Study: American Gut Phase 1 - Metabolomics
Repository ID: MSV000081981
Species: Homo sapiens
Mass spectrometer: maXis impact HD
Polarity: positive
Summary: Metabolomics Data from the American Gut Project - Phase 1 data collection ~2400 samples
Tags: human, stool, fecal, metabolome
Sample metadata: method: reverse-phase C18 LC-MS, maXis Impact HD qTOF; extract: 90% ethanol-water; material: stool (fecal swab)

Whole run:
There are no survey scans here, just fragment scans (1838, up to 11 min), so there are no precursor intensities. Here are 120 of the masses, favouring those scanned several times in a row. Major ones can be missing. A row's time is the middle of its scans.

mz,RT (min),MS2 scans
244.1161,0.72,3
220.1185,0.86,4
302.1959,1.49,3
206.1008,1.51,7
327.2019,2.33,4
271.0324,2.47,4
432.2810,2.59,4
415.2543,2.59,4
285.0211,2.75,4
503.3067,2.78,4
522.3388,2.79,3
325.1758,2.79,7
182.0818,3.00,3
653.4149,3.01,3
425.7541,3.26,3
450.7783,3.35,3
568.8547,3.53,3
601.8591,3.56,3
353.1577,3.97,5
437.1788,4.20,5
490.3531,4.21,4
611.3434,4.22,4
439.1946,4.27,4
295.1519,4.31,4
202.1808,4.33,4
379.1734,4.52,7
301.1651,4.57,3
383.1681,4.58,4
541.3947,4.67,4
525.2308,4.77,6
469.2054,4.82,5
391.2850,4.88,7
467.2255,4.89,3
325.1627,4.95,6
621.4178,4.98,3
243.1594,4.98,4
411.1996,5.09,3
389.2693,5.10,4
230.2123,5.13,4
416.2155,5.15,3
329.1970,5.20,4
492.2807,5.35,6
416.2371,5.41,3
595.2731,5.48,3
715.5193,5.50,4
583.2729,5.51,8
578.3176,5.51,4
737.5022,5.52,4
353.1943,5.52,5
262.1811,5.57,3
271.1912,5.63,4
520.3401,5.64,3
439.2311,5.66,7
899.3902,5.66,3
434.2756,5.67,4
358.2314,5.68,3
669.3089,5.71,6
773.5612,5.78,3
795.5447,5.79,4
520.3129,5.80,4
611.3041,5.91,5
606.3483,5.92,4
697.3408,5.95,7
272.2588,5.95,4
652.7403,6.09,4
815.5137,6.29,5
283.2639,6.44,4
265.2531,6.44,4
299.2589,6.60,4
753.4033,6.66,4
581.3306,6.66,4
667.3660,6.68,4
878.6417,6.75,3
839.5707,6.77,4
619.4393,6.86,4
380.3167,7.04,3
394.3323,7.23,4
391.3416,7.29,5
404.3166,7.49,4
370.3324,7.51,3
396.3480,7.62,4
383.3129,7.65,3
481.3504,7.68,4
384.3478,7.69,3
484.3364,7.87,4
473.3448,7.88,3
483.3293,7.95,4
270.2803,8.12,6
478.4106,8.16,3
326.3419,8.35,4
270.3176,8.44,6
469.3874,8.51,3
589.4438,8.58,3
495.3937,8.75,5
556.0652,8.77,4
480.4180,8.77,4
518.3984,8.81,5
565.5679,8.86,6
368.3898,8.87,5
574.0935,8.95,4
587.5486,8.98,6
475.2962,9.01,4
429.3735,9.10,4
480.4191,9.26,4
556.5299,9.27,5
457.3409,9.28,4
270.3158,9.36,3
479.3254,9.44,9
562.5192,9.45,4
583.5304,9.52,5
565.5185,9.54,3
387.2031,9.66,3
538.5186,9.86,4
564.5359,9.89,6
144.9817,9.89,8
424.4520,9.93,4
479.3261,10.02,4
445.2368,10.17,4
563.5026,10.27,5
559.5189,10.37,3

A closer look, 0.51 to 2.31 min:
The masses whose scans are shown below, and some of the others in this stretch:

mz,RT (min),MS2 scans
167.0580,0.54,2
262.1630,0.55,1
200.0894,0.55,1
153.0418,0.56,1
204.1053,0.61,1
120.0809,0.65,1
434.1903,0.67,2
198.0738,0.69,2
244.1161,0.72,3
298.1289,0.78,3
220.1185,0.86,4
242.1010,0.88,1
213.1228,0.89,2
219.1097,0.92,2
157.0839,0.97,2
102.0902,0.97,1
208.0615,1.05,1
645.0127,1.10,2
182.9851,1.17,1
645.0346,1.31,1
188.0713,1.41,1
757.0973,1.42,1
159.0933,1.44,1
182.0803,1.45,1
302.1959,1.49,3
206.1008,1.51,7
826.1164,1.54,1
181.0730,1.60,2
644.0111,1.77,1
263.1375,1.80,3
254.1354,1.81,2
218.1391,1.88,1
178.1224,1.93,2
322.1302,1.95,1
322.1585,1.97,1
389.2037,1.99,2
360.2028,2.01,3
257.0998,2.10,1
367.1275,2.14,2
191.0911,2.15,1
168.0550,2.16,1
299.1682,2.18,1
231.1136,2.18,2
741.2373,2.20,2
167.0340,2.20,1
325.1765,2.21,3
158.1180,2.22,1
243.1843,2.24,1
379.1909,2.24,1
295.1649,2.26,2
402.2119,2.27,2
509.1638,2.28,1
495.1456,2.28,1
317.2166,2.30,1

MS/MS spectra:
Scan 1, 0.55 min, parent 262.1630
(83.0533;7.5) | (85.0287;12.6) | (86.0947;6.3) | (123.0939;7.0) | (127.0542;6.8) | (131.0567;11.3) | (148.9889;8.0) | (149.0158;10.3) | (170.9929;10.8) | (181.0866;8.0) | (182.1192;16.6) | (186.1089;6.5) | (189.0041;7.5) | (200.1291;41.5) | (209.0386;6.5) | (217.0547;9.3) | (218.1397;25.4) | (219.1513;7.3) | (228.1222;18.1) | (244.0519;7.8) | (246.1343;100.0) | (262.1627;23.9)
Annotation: No confident formula. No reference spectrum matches.

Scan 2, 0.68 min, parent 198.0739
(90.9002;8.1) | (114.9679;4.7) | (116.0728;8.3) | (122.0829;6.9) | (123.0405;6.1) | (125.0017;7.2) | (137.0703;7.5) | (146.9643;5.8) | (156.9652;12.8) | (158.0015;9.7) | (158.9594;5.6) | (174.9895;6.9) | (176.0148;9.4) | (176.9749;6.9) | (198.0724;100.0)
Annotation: Tentative composition C7H13NNaO4+. Another ion of the same compound would help confirm this.

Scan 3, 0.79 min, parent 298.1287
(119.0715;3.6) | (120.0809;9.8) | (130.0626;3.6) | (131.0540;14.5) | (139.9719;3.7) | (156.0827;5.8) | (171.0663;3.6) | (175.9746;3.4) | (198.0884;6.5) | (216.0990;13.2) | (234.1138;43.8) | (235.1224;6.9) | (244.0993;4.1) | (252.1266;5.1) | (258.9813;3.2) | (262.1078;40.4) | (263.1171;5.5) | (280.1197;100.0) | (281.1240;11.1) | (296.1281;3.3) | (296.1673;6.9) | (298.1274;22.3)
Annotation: The ion is C14H20NO6+. A better scan would help confirm this.

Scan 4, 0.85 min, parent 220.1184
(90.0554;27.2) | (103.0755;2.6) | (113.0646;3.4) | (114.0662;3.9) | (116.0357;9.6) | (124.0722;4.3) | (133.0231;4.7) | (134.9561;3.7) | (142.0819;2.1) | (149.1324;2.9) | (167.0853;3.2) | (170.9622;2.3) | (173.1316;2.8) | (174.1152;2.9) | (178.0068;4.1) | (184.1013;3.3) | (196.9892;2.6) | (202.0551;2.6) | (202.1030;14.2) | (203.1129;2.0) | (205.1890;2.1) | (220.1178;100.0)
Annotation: The ion is C9H18NO5+. A better scan would help confirm this.

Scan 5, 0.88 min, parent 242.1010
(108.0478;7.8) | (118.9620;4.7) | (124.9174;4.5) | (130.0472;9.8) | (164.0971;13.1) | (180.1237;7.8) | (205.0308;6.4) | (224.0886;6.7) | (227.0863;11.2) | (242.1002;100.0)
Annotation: Tentative composition C9H17NNaO5+. Another ion of the same compound would help confirm this.

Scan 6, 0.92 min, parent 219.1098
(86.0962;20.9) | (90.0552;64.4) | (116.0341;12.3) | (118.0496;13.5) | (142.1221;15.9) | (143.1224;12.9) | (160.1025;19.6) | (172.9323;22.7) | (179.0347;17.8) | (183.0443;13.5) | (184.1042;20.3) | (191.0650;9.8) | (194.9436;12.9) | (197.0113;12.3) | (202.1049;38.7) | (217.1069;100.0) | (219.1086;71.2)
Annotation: By mass alone: 118.0496 C4H8NO3+, 116.0341 C4H6NO3+, 90.0552 C3H8NO2+, 86.0962 C5H12N+. Possible markers: 86.0962 (leucine or isoleucine immonium). No confident formula. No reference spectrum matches.

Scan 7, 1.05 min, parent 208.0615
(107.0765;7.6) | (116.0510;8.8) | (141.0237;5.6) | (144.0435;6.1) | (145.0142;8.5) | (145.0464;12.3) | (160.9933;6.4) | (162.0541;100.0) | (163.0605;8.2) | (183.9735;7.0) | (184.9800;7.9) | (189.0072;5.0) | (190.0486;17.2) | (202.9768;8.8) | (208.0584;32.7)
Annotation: Tentative composition C10H10NO4+. A better scan would help confirm this.
Peak assignments:
- 208.0584: C10H10NO4+ (precursor)
- 162.0541: C9H8NO2+
- 144.0435: C9H6NO+

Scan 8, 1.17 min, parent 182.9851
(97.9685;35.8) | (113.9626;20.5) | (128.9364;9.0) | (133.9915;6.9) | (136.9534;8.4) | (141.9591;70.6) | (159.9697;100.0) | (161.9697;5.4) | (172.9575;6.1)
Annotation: Likely inorganic or metal-containing ion.

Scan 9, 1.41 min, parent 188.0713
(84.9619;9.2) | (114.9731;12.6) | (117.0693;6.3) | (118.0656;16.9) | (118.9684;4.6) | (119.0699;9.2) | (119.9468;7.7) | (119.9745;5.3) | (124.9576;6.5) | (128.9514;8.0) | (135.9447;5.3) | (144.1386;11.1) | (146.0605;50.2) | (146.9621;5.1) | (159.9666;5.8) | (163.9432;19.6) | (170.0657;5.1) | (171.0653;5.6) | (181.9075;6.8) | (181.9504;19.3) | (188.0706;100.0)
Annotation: The ion is C11H10NO2+. A better scan would help confirm this.

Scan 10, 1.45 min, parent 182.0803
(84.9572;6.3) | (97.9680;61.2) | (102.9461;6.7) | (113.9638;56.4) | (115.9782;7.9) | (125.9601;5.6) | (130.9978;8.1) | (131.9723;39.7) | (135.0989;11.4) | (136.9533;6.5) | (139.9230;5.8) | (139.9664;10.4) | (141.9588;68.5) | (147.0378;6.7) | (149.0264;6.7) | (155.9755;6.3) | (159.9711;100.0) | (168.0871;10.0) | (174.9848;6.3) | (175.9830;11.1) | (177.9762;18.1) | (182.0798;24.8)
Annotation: Likely inorganic or metal-containing ion.

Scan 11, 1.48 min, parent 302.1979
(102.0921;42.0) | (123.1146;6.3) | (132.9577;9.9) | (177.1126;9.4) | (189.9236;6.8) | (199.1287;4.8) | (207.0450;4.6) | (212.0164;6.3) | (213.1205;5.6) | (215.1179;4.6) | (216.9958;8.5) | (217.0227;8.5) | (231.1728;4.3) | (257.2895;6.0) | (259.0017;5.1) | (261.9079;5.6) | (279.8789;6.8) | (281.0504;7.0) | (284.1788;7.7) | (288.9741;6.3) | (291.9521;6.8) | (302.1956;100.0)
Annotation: Tentative composition C15H28NO5+. A better scan would help confirm this.

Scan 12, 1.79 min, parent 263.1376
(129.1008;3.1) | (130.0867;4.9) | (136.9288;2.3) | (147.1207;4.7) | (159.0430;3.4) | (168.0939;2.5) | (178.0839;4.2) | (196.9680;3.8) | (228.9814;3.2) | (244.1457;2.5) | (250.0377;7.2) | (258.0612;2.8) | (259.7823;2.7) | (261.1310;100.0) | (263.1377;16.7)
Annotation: Tentative composition C12H20N2NaO3+. Another ion of the same compound would help confirm this.

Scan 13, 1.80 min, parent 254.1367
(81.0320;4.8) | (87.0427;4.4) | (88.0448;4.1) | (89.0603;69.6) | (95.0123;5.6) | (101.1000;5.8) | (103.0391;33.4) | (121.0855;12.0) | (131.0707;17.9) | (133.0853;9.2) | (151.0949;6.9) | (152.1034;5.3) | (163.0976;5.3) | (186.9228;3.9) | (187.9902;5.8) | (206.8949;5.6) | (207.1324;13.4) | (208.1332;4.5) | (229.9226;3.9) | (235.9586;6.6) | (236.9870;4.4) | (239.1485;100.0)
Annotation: The ion is C11H21NNaO4+. Another ion of the same compound would help confirm this.
Peak assignments:
- 133.0853: C6H13O3+
- 131.0707: C6H11O3+
- 121.0855: C5H13O3+
- 103.0391: C4H7O3+
- 95.0123: C5H3O2+
- 89.0603: C4H9O2+
- 81.0320: C3H6NaO+

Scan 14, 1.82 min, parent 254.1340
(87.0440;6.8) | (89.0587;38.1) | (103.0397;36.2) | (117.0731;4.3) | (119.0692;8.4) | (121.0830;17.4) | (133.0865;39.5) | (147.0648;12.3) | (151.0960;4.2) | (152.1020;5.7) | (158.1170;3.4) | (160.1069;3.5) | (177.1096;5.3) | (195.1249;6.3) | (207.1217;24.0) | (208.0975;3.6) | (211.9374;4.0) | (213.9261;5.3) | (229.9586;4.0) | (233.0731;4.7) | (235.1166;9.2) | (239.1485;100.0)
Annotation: By mass alone: 87.0440 C4H7O2+. No confident formula. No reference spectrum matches.

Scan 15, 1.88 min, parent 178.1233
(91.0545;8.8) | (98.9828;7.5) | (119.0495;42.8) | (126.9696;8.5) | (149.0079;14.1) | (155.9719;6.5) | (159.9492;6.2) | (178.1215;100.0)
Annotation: Tentative composition C11H16NO+.
Peak assignments:
- 178.1215: C11H16NO+ (precursor)
- 119.0495: C8H7O+
- 91.0545: C7H7+

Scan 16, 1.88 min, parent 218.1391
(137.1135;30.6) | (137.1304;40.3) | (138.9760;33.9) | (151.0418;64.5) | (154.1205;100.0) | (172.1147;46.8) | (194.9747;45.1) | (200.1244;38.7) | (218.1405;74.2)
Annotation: Tentative composition C10H20NO4+.

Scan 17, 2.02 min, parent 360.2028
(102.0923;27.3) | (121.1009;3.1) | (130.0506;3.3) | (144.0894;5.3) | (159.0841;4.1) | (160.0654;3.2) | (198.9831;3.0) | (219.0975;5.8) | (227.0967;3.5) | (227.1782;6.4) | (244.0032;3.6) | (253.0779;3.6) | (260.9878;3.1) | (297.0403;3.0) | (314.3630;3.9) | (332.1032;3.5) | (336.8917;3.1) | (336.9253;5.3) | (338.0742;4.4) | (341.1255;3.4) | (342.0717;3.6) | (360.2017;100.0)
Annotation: By mass alone: 121.1009 C9H13+. No confident formula. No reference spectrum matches.

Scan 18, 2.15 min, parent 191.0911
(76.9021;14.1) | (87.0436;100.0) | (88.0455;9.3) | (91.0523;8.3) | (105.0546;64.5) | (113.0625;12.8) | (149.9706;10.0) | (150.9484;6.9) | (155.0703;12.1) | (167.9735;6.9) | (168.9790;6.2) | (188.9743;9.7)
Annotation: Tentative composition C8H15O5+. This spectrum alone may not be enough to confirm it.
Peak assignments:
- 155.0703: C8H11O3+
- 105.0546: C4H9O3+
- 87.0436: C4H7O2+
Structure candidates for C8H14O5 [M+H]+, most likely first:
- CC(O)CC(=O)OC(C)CC(=O)O 0.19
- other 0.81

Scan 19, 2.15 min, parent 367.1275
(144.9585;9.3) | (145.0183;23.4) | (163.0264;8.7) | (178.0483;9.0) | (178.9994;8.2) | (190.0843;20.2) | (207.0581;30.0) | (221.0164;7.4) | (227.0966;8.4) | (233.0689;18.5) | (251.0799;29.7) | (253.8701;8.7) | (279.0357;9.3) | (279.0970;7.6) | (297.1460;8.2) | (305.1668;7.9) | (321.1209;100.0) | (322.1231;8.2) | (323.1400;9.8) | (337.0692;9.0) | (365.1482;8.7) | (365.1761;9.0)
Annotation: C18H18F3N2O3+; most likely C18H17F3N2O3 as [M+H]+. No structure assigned. A better scan would help confirm this.
Peak assignments:
- 321.1209: C17H16F3N2O+
- 251.0799: C13H10F3N2+
- 207.0581: C7H9F2N2O3+
- 190.0843: C9H11F3N+
- 178.0483: C7H7F3NO+
Structure candidates for C18H17F3N2O3 [M+H]+, most likely first:
- Ridogrel, O=C(O)CCCCON=C(c1cccnc1)c1cccc(C(F)(F)F)c1 0.25
- other 0.75

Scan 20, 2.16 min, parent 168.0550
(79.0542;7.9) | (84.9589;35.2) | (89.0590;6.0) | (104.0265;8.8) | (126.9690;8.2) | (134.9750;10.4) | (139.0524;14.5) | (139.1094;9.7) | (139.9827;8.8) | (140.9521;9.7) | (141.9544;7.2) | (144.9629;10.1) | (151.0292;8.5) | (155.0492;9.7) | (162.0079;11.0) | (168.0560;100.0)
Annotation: Precursor loses NH3 to 151.0292. No confident formula. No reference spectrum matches.

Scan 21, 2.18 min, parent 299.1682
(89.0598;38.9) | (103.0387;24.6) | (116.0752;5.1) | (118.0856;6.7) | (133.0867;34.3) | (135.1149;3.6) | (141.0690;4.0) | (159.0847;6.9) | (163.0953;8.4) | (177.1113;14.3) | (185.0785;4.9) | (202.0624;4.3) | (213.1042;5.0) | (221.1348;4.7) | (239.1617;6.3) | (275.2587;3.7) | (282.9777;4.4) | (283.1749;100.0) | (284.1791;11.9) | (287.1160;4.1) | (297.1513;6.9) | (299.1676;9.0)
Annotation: By mass alone: 103.0387 C4H7O3+, 89.0598 C4H9O2+. Possible markers: 89.0598 (polyethylene glycol unit). No confident formula. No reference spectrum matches.

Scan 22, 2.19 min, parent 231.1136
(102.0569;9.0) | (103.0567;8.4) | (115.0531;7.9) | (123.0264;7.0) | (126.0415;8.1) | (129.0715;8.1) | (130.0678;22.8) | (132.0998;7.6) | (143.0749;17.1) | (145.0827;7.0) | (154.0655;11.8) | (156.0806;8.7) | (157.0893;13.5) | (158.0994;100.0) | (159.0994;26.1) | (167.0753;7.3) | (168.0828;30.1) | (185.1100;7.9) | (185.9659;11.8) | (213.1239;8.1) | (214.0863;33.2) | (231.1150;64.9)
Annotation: Precursor loses NH3 to 214.0863. By mass alone: 156.0806 C11H10N+, 154.0655 C11H8N+. No confident formula. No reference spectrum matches.

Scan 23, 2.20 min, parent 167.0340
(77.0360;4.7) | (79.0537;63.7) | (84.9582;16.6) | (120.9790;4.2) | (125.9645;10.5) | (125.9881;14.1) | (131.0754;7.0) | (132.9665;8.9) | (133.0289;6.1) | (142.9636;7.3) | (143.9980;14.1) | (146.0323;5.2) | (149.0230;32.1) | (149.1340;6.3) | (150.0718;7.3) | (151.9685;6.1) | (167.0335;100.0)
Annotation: C8H7O4+; most likely C8H6O4 as [M+H]+. No structure assigned.
Peak assignments:
- 167.0335: C8H7O4+ (precursor)
- 149.0230: C8H5O3+
- 79.0537: C6H7+
Structure candidates for C8H6O4 [M+H]+, most likely first:
- 1,6-dioxecine-2,5-dione, O=C1C=CC(=O)OC=CC=CO1 0.11
- CC(O)c1c2oc(cc1=O)C2=O 0.07
- other 0.82

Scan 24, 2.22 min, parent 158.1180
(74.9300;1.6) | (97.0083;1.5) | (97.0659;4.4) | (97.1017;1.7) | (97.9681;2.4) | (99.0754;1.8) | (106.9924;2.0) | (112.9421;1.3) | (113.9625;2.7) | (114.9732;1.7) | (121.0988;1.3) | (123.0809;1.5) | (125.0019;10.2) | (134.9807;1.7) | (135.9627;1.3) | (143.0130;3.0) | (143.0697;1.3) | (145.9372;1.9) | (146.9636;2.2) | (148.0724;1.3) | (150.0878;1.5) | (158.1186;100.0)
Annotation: Tentative composition C8H16NO2+.

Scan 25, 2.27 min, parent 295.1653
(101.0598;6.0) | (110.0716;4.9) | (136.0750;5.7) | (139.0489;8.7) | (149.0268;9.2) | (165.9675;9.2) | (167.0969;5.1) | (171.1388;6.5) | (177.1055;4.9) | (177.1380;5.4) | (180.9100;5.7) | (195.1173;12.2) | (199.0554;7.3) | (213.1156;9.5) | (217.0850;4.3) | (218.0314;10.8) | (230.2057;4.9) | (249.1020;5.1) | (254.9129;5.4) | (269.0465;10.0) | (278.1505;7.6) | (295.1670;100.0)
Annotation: The ion is C15H23N2O4+. A better scan would help confirm this.

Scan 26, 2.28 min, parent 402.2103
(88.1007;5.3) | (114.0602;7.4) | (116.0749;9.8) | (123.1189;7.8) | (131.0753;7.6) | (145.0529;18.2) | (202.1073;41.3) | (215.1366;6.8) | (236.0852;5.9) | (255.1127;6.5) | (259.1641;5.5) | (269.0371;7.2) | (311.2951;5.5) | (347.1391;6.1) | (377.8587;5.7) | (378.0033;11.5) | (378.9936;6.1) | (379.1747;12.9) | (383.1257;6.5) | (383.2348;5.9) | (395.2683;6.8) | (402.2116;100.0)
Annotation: No confident formula. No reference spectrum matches.

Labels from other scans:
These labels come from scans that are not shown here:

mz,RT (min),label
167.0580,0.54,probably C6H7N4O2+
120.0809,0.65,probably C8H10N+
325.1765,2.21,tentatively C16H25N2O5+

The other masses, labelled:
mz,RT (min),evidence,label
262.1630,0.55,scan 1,no label
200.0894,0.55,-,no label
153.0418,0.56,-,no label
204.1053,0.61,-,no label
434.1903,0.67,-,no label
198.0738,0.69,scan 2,tentatively C7H13NNaO4+
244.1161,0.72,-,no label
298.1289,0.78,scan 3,probably C14H20NO6+
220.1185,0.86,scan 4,probably C9H18NO5+
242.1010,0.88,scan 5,tentatively C9H17NNaO5+
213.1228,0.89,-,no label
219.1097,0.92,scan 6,no label
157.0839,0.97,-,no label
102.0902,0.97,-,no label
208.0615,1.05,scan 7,tentatively C10H10NO4+
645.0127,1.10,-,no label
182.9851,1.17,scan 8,probably an inorganic or metal-containing ion
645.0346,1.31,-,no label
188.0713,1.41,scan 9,probably C11H10NO2+
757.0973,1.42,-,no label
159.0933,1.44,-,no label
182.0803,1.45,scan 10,probably an inorganic or metal-containing ion
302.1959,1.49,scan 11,tentatively C15H28NO5+
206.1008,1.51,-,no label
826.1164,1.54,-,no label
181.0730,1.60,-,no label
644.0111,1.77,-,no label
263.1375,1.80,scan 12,tentatively C12H20N2NaO3+
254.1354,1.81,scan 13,probably C11H21NNaO4+
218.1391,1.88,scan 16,tentatively C10H20NO4+
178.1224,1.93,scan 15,tentatively C11H16NO+
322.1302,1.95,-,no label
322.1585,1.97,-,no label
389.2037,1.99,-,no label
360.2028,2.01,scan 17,no label
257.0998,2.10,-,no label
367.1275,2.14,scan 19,probably C18H17F3N2O3 [M+H]+
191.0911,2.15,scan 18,tentatively C8H15O5+
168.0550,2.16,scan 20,no label
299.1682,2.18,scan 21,no label
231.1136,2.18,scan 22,no label
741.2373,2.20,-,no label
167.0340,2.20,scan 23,probably C8H6O4 [M+H]+
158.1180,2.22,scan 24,tentatively C8H16NO2+
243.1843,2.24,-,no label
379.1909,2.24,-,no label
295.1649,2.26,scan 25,probably C15H23N2O4+
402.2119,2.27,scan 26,no label
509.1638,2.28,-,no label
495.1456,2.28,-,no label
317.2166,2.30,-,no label